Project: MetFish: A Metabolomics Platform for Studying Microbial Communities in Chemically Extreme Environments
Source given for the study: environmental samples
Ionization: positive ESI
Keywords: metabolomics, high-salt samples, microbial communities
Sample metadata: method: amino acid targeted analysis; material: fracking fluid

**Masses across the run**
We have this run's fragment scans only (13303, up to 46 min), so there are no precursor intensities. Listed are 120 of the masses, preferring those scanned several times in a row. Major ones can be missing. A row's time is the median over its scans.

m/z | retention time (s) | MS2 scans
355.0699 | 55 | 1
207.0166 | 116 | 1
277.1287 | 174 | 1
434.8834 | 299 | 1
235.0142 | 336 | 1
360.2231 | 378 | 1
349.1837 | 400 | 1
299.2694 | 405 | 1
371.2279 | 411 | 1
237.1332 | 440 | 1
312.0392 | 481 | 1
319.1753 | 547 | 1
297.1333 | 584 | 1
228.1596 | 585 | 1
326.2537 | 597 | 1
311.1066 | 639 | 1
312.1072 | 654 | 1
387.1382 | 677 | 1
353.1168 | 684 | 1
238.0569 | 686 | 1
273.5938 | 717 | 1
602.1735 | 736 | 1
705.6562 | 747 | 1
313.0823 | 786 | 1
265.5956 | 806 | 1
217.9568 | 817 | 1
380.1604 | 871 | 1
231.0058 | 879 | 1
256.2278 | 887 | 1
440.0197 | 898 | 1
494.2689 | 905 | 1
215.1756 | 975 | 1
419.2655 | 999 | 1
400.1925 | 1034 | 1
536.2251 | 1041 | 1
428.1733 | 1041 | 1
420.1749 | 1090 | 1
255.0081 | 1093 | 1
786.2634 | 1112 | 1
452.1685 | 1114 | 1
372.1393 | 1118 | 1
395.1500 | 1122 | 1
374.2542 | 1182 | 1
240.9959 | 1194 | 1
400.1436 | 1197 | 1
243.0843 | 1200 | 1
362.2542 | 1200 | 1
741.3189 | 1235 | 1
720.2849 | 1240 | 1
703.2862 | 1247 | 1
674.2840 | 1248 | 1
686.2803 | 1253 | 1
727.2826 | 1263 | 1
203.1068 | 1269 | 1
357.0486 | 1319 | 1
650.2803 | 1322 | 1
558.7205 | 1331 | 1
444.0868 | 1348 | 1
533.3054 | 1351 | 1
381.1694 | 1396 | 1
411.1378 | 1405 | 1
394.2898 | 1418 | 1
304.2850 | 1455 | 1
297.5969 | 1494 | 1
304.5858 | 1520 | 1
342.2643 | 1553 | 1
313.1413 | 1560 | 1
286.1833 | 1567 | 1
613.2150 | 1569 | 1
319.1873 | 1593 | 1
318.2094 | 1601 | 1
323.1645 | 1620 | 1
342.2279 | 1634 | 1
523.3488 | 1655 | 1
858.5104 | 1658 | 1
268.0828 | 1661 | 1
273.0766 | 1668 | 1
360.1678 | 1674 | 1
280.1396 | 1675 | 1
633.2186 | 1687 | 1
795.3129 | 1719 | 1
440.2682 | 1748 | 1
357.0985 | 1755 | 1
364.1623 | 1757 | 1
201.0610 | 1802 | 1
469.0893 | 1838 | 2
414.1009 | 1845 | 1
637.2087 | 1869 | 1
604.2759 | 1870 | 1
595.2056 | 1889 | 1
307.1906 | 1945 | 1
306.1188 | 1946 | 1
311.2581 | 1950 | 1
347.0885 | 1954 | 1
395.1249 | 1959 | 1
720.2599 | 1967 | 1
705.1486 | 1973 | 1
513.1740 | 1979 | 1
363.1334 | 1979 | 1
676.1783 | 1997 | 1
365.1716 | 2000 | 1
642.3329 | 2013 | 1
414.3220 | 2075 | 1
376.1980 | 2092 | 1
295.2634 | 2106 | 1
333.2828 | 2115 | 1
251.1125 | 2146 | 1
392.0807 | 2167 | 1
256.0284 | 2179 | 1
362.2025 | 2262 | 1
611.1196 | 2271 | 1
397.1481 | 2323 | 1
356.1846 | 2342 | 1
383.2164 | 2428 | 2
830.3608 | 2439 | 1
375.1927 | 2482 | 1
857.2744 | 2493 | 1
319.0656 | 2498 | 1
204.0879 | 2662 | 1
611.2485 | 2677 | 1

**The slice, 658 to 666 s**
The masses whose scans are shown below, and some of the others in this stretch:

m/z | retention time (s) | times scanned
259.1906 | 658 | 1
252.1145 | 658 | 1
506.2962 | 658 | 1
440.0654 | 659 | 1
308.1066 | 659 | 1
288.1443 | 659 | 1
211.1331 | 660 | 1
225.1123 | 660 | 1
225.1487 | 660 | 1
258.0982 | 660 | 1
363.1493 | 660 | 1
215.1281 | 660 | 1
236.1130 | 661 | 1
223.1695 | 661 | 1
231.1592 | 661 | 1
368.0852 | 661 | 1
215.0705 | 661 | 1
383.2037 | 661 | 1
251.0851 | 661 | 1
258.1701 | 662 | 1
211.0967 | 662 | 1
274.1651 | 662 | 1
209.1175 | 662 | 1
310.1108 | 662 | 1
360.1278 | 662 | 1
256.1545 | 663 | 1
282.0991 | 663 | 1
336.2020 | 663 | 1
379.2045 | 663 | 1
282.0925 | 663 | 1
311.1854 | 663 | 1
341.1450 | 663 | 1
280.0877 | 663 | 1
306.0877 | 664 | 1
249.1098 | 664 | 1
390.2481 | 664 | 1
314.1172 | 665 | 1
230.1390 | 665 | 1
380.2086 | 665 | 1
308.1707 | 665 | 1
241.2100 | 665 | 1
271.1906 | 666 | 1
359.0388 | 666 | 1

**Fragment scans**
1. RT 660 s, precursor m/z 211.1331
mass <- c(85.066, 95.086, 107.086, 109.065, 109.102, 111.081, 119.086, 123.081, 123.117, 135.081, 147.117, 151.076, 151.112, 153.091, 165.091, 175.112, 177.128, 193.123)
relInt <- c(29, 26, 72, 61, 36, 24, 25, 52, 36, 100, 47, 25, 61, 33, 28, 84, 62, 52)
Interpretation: The ion is C12H19O3+.
Peaks:
  85.066 C5H9O+ (loss of C7H10O2)
  95.086 C7H11+ (loss of C5H8O3)
  107.086 C8H11+ (loss of C4H8O3)
  109.065 C7H9O+ (loss of C5H10O2)
  109.102 C8H13+ (loss of C4H6O3)
  111.081 C7H11O+ (loss of C5H8O2)
  119.086 C9H11+ (loss of C3H8O3)
  123.081 C8H11O+ (loss of C4H8O2)
  123.117 C9H15+ (loss of C3H4O3)
  135.081 C9H11O+ (loss of C3H8O2)
  147.117 C11H15+ (loss of CH2O2 + H2O)
  151.076 C9H11O2+ (loss of C3H8O)
  151.112 C10H15O+ (loss of C2H4O2)
  153.091 C9H13O2+ (loss of C3H6O)
  165.091 C10H13O2+ (loss of C2H6O)
  175.112 C12H15O+ (loss of 2 H2O)
  193.123 C12H17O2+ (loss of H2O)

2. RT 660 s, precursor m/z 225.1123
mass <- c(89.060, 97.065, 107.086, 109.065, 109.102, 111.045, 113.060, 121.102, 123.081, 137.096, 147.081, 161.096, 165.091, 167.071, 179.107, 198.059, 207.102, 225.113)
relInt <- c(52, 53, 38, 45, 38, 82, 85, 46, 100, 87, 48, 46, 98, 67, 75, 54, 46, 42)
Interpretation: The ion is C12H17O4+.
Peaks:
  89.060 C4H9O2+ (loss of C8H8O2)
  97.065 C6H9O+ (loss of C6H8O3)
  107.086 C8H11+ (loss of C4H6O4)
  109.065 C7H9O+ (loss of C5H8O3)
  109.102 C8H13+ (loss of C4H4O4)
  111.045 C6H7O2+ (loss of C6H10O2)
  113.060 C6H9O2+ (loss of C6H8O2)
  121.102 C9H13+ (loss of C3H4O4)
  123.081 C8H11O+ (loss of C4H6O3)
  137.096 C9H13O+ (loss of C3H4O3)
  147.081 C10H11O+ (loss of C2H6O3)
  161.096 C11H13O+ (loss of CH2O2 + H2O)
  165.091 C10H13O2+ (loss of C2H4O2)
  167.071 C9H11O3+ (loss of C3H6O)
  179.107 C11H15O2+ (loss of CH2O2)
  207.102 C12H15O3+ (loss of H2O)
  225.113 precursor

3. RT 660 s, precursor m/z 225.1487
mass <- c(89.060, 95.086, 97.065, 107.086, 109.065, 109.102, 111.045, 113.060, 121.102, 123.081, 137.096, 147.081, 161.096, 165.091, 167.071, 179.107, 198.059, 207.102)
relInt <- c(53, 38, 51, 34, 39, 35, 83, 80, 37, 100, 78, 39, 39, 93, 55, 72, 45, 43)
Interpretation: The ion is C13H21O3+.
Peaks:
  95.086 C7H11+ (loss of C6H10O3)
  97.065 C6H9O+ (loss of C7H12O2)
  107.086 C8H11+ (loss of C5H10O3)
  109.065 C7H9O+ (loss of C6H12O2)
  109.102 C8H13+ (loss of C5H8O3)
  111.045 C6H7O2+ (loss of C7H14O)
  113.060 C6H9O2+ (loss of C7H12O)
  121.102 C9H13+ (loss of C4H8O3)
  123.081 C8H11O+ (loss of C5H10O2)
  137.096 C9H13O+ (loss of C4H8O2)
  147.081 C10H11O+
  161.096 C11H13O+
  165.091 C10H13O2+ (loss of C3H8O)
  167.071 C9H11O3+ (loss of C4H10)
  179.107 C11H15O2+ (loss of C2H6O)

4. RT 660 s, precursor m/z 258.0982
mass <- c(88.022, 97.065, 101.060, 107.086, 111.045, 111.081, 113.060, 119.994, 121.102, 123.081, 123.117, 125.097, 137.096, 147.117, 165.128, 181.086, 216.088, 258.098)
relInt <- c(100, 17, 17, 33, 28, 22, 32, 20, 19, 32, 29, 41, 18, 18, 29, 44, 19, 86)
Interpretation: Mass differences fit C2H2O to 216.088. By mass alone: 125.097 C8H13O+, 123.081 C8H11O+, 113.060 C6H9O2+, 111.081 C7H11O+, 111.045 C6H7O2+, 101.060 C5H9O2+, 97.065 C6H9O+. No formula scored well. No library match.

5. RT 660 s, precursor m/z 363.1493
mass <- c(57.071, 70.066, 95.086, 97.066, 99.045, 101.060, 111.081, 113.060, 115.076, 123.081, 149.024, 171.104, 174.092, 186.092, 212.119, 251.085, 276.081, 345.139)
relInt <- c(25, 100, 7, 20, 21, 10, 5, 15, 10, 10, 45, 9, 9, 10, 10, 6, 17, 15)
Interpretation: Formula candidates: C17H23N4O3S+ 0.57. The first would be C17H22N4O3S as [M+H]+. If C17H23N4O3S+: peaks explained: 345.139 C17H21N4O2S+, 276.081 C13H14N3O2S+, 251.085 C12H15N2O2S+, 212.119 C13H14N3+, 186.092 C12H12NO+, 149.024 C8H5O3+, 123.081 C8H11O+, 115.076 C6H11O2+, 113.060 C6H9O2+, 111.081 C7H11O+, 101.060 C5H9O2+, 99.045 C5H7O2+, 97.066 C6H9O+, 95.086 C7H11+, 70.066 C4H8N+, 57.071 C4H9+. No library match.

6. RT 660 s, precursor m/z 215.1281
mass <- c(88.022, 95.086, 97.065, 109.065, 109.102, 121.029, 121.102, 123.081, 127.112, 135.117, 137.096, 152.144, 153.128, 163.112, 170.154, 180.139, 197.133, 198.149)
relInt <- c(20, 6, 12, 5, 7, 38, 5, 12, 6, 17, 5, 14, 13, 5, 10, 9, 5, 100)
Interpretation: Ion formula probably C11H19O4+. Some main peaks are unassigned, so the spectrum may be mixed.

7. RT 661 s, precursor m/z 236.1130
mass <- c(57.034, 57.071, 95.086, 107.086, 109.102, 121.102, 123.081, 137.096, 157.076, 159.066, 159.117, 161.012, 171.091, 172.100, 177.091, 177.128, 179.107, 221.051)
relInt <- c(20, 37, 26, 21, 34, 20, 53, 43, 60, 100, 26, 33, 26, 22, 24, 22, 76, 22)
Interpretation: Ion formula probably C9H18NO6+.

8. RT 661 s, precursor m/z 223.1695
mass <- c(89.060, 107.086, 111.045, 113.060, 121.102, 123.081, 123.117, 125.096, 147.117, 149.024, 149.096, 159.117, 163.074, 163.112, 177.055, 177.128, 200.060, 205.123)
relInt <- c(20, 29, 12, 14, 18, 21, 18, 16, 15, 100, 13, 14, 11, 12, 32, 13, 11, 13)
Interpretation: Ion formula probably C14H23O2+.
Peaks:
  107.086 C8H11+ (loss of C6H12O2)
  111.045 C6H7O2+ (loss of C8H16)
  113.060 C6H9O2+ (loss of C8H14)
  121.102 C9H13+ (loss of C5H10O2)
  123.081 C8H11O+ (loss of C6H12O)
  123.117 C9H15+ (loss of C5H8O2)
  125.096 C8H13O+ (loss of C6H10O)
  147.117 C11H15+ (loss of C3H8O2)
  149.096 C10H13O+ (loss of C4H10O)
  159.117 C12H15+
  163.112 C11H15O+ (loss of C3H8O)
  177.128 C12H17O+ (loss of C2H6O)
Candidates for C14H22O2 [M+H]+, with the chance of each:
  Kobusone, CC1(C)CC2C(=O)CCC3OC3(C)CCC21 9%
  CC(=O)CC1CCC(C)C2CCC3(C)OC123 3%
  something else 88%

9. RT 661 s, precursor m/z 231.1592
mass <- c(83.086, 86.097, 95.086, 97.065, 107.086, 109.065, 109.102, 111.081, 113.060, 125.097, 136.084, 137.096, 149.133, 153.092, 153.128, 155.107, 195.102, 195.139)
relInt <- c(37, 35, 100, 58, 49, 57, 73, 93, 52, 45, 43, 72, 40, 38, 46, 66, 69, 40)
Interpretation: Mass differences fit 2 H2O to 195.139. By mass alone: 125.097 C8H13O+, 113.060 C6H9O2+, 111.081 C7H11O+, 109.102 C8H13+, 97.065 C6H9O+, 95.086 C7H11+, 86.097 C5H12N+, 83.086 C6H11+. No formula scored well. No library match.

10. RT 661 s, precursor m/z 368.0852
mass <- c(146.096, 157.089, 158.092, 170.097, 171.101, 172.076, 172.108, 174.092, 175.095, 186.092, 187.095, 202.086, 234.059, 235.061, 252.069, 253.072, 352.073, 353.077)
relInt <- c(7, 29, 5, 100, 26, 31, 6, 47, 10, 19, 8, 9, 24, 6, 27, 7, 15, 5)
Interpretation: No formula scored well. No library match.

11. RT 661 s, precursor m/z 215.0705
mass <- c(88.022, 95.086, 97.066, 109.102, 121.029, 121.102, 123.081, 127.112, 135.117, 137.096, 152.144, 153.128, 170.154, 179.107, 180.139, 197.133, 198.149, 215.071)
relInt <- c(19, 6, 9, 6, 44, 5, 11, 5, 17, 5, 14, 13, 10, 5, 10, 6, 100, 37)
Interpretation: Ion formula probably C13H11O3+. Another ion of the same compound would help confirm this. Some main peaks are unassigned, so the spectrum may be mixed.

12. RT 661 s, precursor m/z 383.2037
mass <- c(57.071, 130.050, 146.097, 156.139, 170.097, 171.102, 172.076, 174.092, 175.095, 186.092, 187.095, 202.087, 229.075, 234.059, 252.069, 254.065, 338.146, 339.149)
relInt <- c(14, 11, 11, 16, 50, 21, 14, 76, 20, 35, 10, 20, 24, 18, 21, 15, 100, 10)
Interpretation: Mass differences fit C2H7N to 338.146. By mass alone: 146.097 C10H12N+, 130.050 C5H8NO3+, 57.071 C4H9+. No formula scored well. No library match.

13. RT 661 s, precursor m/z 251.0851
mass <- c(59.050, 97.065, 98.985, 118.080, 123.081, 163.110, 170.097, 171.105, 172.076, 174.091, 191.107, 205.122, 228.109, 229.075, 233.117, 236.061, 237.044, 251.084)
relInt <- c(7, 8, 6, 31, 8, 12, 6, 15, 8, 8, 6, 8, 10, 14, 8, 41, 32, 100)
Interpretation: By mass alone: 123.081 C8H11O+, 97.065 C6H9O+, 59.050 C3H7O+. No formula scored well. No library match.

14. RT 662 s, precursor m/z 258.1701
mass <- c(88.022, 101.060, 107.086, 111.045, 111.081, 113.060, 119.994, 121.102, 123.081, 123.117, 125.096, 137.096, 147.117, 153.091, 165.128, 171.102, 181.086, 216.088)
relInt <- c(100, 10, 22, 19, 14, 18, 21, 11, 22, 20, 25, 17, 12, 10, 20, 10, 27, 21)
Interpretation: Ion formula probably C13H24NO4+.
Peaks:
  101.060 C5H9O2+ (loss of C8H15NO2)
  107.086 C8H11+ (loss of C5H13NO4)
  111.045 C6H7O2+ (loss of C7H17NO2)
  111.081 C7H11O+ (loss of C6H13NO3)
  113.060 C6H9O2+ (loss of C7H15NO2)
  121.102 C9H13+ (loss of C4H11NO4)
  123.081 C8H11O+ (loss of C5H13NO3)
  123.117 C9H15+ (loss of C4H9NO4)
  125.096 C8H13O+ (loss of C5H11NO3)
  137.096 C9H13O+ (loss of C4H11NO3)
  147.117 C11H15+
  153.091 C9H13O2+ (loss of C4H11NO2)
  165.128 C11H17O+ (loss of C2H7NO3)
  181.086 C10H13O3+

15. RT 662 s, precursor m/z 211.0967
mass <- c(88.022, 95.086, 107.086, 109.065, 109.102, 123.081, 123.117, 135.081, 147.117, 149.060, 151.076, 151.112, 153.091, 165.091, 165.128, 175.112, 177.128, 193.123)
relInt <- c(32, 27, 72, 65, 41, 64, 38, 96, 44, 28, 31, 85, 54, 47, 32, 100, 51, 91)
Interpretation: Ion C11H15O4+, likely [M+H]+ of C11H14O4; structure open.
Peaks:
  95.086 C7H11+ (loss of C4H4O4)
  107.086 C8H11+ (loss of C3H4O4)
  109.065 C7H9O+ (loss of C4H6O3)
  109.102 C8H13+ (loss of C3H2O4)
  123.081 C8H11O+ (loss of C3H4O3)
  123.117 C9H15+ (loss of C2O4)
  135.081 C9H11O+ (loss of C2H4O3)
  149.060 C9H9O2+ (loss of C2H6O2)
  151.076 C9H11O2+ (loss of C2H4O2)
  153.091 C9H13O2+ (loss of C2H2O2)
  165.091 C10H13O2+ (loss of CH2O2)

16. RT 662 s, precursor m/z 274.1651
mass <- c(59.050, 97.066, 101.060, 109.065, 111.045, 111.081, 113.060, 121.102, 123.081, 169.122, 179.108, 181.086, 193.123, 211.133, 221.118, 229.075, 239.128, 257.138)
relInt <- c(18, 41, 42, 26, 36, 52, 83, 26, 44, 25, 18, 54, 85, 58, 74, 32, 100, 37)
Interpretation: The ion is C13H24NO5+.
Peaks:
  59.050 C3H7O+
  97.066 C6H9O+ (loss of C7H15NO4)
  101.060 C5H9O2+ (loss of C8H15NO3)
  109.065 C7H9O+ (loss of C6H15NO4)
  111.045 C6H7O2+ (loss of C7H17NO3)
  111.081 C7H11O+ (loss of C6H13NO4)
  113.060 C6H9O2+ (loss of C7H15NO3)
  121.102 C9H13+ (loss of C4H11NO5)
  123.081 C8H11O+ (loss of C5H13NO4)
  169.122 C10H17O2+ (loss of C3H7NO3)
  179.108 C11H15O2+
  181.086 C10H13O3+
  193.123 C12H17O2+
  211.133 C12H19O3+ (loss of CH5NO2)
  221.118 C13H17O3+ (loss of 2 H2O + NH3)
  239.128 C13H19O4+ (loss of H2O + NH3)

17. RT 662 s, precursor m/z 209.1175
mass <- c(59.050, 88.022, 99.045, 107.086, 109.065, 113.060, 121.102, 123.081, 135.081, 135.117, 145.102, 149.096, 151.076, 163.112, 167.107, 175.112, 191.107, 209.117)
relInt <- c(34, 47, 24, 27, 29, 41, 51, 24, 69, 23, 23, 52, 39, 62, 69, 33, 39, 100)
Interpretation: The ion is C12H17O3+.
Peaks:
  59.050 C3H7O+ (loss of C9H10O2)
  99.045 C5H7O2+ (loss of C7H10O)
  107.086 C8H11+ (loss of C4H6O3)
  109.065 C7H9O+ (loss of C5H8O2)
  113.060 C6H9O2+ (loss of C6H8O)
  121.102 C9H13+ (loss of C3H4O3)
  123.081 C8H11O+ (loss of C4H6O2)
  135.081 C9H11O+ (loss of C3H6O2)
  135.117 C10H15+ (loss of C2H2O3)
  145.102 C11H13+ (loss of CH2O2 + H2O)
  149.096 C10H13O+ (loss of C2H4O2)
  151.076 C9H11O2+ (loss of C3H6O)
  163.112 C11H15O+ (loss of CH2O2)
  167.107 C10H15O2+ (loss of C2H2O)
  191.107 C12H15O2+ (loss of H2O)
  209.117 precursor

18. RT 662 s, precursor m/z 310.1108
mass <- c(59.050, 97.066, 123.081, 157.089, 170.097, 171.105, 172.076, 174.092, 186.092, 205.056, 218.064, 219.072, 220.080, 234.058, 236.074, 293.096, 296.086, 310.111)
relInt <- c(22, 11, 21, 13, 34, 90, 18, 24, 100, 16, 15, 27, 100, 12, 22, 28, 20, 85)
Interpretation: Formula candidates: C15H20NO4S+ 0.72. The first would be C15H19NO4S as [M+H]+. If C15H20NO4S+: fragments: 236.074 C12H14NO2S+, 220.080 C12H14NOS+, 218.064 C12H12NOS+, 186.092 C12H12NO+, 172.076 C11H10NO+, 123.081 C8H11O+, 97.066 C6H9O+, 59.050 C3H7O+. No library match.

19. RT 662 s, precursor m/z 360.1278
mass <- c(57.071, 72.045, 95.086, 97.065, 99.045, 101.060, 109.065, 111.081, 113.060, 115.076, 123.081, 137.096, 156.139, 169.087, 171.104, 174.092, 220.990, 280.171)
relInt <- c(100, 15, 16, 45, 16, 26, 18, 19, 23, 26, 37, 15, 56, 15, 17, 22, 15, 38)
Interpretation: Ion formula probably C19H22NO4S+. This spectrum alone may not be enough to confirm it.
Peaks:
  57.071 C4H9+
  72.045 C3H6NO+
  95.086 C7H11+
  97.065 C6H9O+
  99.045 C5H7O2+
  101.060 C5H9O2+
  109.065 C7H9O+
  111.081 C7H11O+
  113.060 C6H9O2+
  115.076 C6H11O2+
  123.081 C8H11O+
  137.096 C9H13O+
  169.087 C9H13O3+ (loss of C10H9NOS)
  280.171 C19H22NO+ (loss of SO3)
Candidates for C19H21NO4S [M+H]+, with the chance of each:
  CNCCC=C1c2ccccc2CCc2ccc(OS(=O)(=O)O)cc21 (in silico) 7%
  CNCCC=C1c2ccccc2CCc2cc(OS(=O)(=O)O)ccc21 (in silico) 4%
  something else 89%

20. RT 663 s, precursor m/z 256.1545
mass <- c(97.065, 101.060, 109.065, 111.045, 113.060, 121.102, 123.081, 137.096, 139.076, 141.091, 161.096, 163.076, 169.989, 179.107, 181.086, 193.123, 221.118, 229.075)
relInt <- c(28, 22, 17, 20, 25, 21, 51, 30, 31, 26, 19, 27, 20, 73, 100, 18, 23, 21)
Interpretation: Ion formula probably C13H22NO4+.
Peaks:
  97.065 C6H9O+ (loss of C7H13NO3)
  101.060 C5H9O2+ (loss of C8H13NO2)
  109.065 C7H9O+ (loss of C6H13NO3)
  111.045 C6H7O2+ (loss of C7H15NO2)
  113.060 C6H9O2+ (loss of C7H13NO2)
  121.102 C9H13+ (loss of C4H9NO4)
  123.081 C8H11O+ (loss of C5H11NO3)
  137.096 C9H13O+ (loss of C4H9NO3)
  139.076 C8H11O2+ (loss of C5H11NO2)
  141.091 C8H13O2+ (loss of C5H9NO2)
  161.096 C11H13O+
  163.076 C10H11O2+
  179.107 C11H15O2+ (loss of C2H7NO2)
  181.086 C10H13O3+ (loss of C3H9NO)
  193.123 C12H17O2+ (loss of CH5NO2)
  221.118 C13H17O3+ (loss of H2O + NH3)

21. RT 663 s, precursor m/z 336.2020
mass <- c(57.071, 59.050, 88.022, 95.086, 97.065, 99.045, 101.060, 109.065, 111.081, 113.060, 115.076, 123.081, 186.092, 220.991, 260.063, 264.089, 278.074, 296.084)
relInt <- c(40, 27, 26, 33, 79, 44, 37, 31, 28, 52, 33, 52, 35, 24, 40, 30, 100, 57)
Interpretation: The ion is C15H30NO7+. Another ion of the same compound would help confirm this.
Peaks:
  57.071 C4H9+
  59.050 C3H7O+
  95.086 C7H11+
  97.065 C6H9O+
  99.045 C5H7O2+
  101.060 C5H9O2+
  109.065 C7H9O+
  111.081 C7H11O+
  113.060 C6H9O2+
  115.076 C6H11O2+
  123.081 C8H11O+

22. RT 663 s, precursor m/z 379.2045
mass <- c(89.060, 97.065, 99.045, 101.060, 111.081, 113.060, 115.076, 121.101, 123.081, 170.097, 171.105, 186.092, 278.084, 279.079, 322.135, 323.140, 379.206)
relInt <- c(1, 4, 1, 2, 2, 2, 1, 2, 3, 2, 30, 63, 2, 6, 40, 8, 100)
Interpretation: By mass alone: 123.081 C8H11O+, 97.065 C6H9O+. No formula scored well. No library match.

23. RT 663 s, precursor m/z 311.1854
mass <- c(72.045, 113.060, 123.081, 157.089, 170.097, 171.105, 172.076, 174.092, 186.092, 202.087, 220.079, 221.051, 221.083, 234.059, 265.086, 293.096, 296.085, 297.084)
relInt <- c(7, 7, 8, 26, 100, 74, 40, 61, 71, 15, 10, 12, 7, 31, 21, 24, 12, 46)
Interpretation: By mass alone: 113.060 C6H9O2+, 72.045 C3H6NO+. No formula scored well. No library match.

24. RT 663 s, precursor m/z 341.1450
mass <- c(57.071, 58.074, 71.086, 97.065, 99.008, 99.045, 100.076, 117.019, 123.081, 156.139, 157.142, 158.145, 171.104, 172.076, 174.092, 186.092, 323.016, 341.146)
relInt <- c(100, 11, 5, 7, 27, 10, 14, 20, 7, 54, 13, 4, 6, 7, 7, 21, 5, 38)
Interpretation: By mass alone: 123.081 C8H11O+, 100.076 C5H10NO+, 99.045 C5H7O2+, 99.008 C4H3O3+, 97.065 C6H9O+, 71.086 C5H11+, 57.071 C4H9+. No formula scored well. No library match.

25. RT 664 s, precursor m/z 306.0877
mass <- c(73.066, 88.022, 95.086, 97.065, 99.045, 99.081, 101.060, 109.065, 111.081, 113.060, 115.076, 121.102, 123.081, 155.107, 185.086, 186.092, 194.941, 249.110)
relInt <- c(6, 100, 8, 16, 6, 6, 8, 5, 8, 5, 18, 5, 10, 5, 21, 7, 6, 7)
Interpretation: By mass alone: 123.081 C8H11O+, 115.076 C6H11O2+, 111.081 C7H11O+, 101.060 C5H9O2+, 99.081 C6H11O+, 99.045 C5H7O2+, 97.065 C6H9O+, 95.086 C7H11+, 73.066 C4H9O+. No formula scored well. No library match.

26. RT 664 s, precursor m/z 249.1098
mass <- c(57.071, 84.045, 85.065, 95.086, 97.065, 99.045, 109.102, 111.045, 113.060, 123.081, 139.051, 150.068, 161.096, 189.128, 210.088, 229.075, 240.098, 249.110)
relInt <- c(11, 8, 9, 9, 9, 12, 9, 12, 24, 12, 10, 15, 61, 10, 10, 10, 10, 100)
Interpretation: Ion formula probably C12H18NaO4+.
Peaks:
  57.071 C4H9+ (loss of C8H9NaO4)
  85.065 C5H9O+ (loss of C7H9NaO3)
  95.086 C7H11+ (loss of C5H7NaO4)
  97.065 C6H9O+ (loss of C6H9NaO3)
  99.045 C5H7O2+ (loss of C7H11NaO2)
  109.102 C8H13+ (loss of C4H5NaO4)
  111.045 C6H7O2+ (loss of C6H11NaO2)
  113.060 C6H9O2+ (loss of C6H9NaO2)
  123.081 C8H11O+ (loss of C4H7NaO3)
  150.068 C9H10O2+•
  161.096 C11H13O+
  249.110 precursor
Candidates for C12H18O4 [M+Na]+, with the chance of each:
  Dibutyl squarate, CCCCOc1c(OCCCC)c(=O)c1=O 30%
  diethyl (1S,2S)-4-methylidenecyclopentane-1,2-dicarboxylate, C=C1CC(C(=O)OCC)C(C(=O)OCC)C1 6%
  ethyl 4-cyclohexyl-2,4-dioxobutanoate, CCOC(=O)C(=O)CC(=O)C1CCCCC1 3%
  something else 61%

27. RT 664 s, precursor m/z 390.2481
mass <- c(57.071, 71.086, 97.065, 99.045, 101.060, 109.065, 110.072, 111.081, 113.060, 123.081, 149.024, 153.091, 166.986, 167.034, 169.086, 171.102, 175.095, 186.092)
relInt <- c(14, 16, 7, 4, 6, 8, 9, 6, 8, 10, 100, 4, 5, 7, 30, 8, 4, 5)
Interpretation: By mass alone: 113.060 C6H9O2+, 111.081 C7H11O+, 110.072 C5H8N3+, 109.065 C7H9O+, 101.060 C5H9O2+, 97.065 C6H9O+, 71.086 C5H11+, 57.071 C4H9+. No formula scored well. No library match.

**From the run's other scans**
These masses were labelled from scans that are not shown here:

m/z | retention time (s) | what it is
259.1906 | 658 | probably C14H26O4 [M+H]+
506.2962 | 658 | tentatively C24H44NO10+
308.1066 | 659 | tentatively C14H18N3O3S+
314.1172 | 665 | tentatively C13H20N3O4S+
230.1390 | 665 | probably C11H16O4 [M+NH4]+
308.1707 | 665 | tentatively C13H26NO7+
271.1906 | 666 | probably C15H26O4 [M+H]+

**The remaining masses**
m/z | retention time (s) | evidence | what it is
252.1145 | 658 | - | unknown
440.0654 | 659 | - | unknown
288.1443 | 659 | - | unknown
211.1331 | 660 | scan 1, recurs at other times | C12H19O3+ (perhaps background, or a peak's tail)
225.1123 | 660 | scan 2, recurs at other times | C12H17O4+ (perhaps background, or a peak's tail)
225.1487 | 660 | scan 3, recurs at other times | C13H21O3+ (perhaps background, or a peak's tail)
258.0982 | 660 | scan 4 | unknown
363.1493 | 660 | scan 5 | unknown
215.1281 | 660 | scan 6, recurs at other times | tentatively C11H19O4+ (the spectrum may be mixed) (perhaps background, or a peak's tail)
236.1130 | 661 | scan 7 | tentatively C9H18NO6+
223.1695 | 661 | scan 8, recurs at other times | tentatively C14H23O2+ (perhaps background, or a peak's tail)
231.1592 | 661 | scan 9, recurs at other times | unknown (perhaps background, or a peak's tail)
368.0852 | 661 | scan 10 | unknown
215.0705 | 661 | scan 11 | tentatively C13H11O3+ (the spectrum may be mixed)
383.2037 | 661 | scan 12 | unknown
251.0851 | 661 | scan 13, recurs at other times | unknown (perhaps background, or a peak's tail)
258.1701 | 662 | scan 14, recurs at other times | tentatively C13H24NO4+ (perhaps background, or a peak's tail)
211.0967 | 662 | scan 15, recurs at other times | probably C11H14O4 [M+H]+ (perhaps background, or a peak's tail)
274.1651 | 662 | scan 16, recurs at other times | C13H24NO5+ (perhaps background, or a peak's tail)
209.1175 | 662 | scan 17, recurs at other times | C12H17O3+ (perhaps background, or a peak's tail)
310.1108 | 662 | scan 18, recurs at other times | unknown (perhaps background, or a peak's tail)
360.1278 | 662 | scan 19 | tentatively C19H22NO4S+
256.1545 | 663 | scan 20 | tentatively C13H22NO4+
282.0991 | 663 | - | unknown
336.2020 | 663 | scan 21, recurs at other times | probably C15H30NO7+ (perhaps background, or a peak's tail)
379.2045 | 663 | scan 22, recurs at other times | unknown (perhaps background, or a peak's tail)
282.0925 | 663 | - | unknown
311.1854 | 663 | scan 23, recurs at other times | unknown (perhaps background, or a peak's tail)
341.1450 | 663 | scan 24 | unknown
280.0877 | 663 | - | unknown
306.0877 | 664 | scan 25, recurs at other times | unknown (perhaps background, or a peak's tail)
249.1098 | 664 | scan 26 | tentatively C12H18NaO4+
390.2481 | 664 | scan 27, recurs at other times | unknown (perhaps background, or a peak's tail)
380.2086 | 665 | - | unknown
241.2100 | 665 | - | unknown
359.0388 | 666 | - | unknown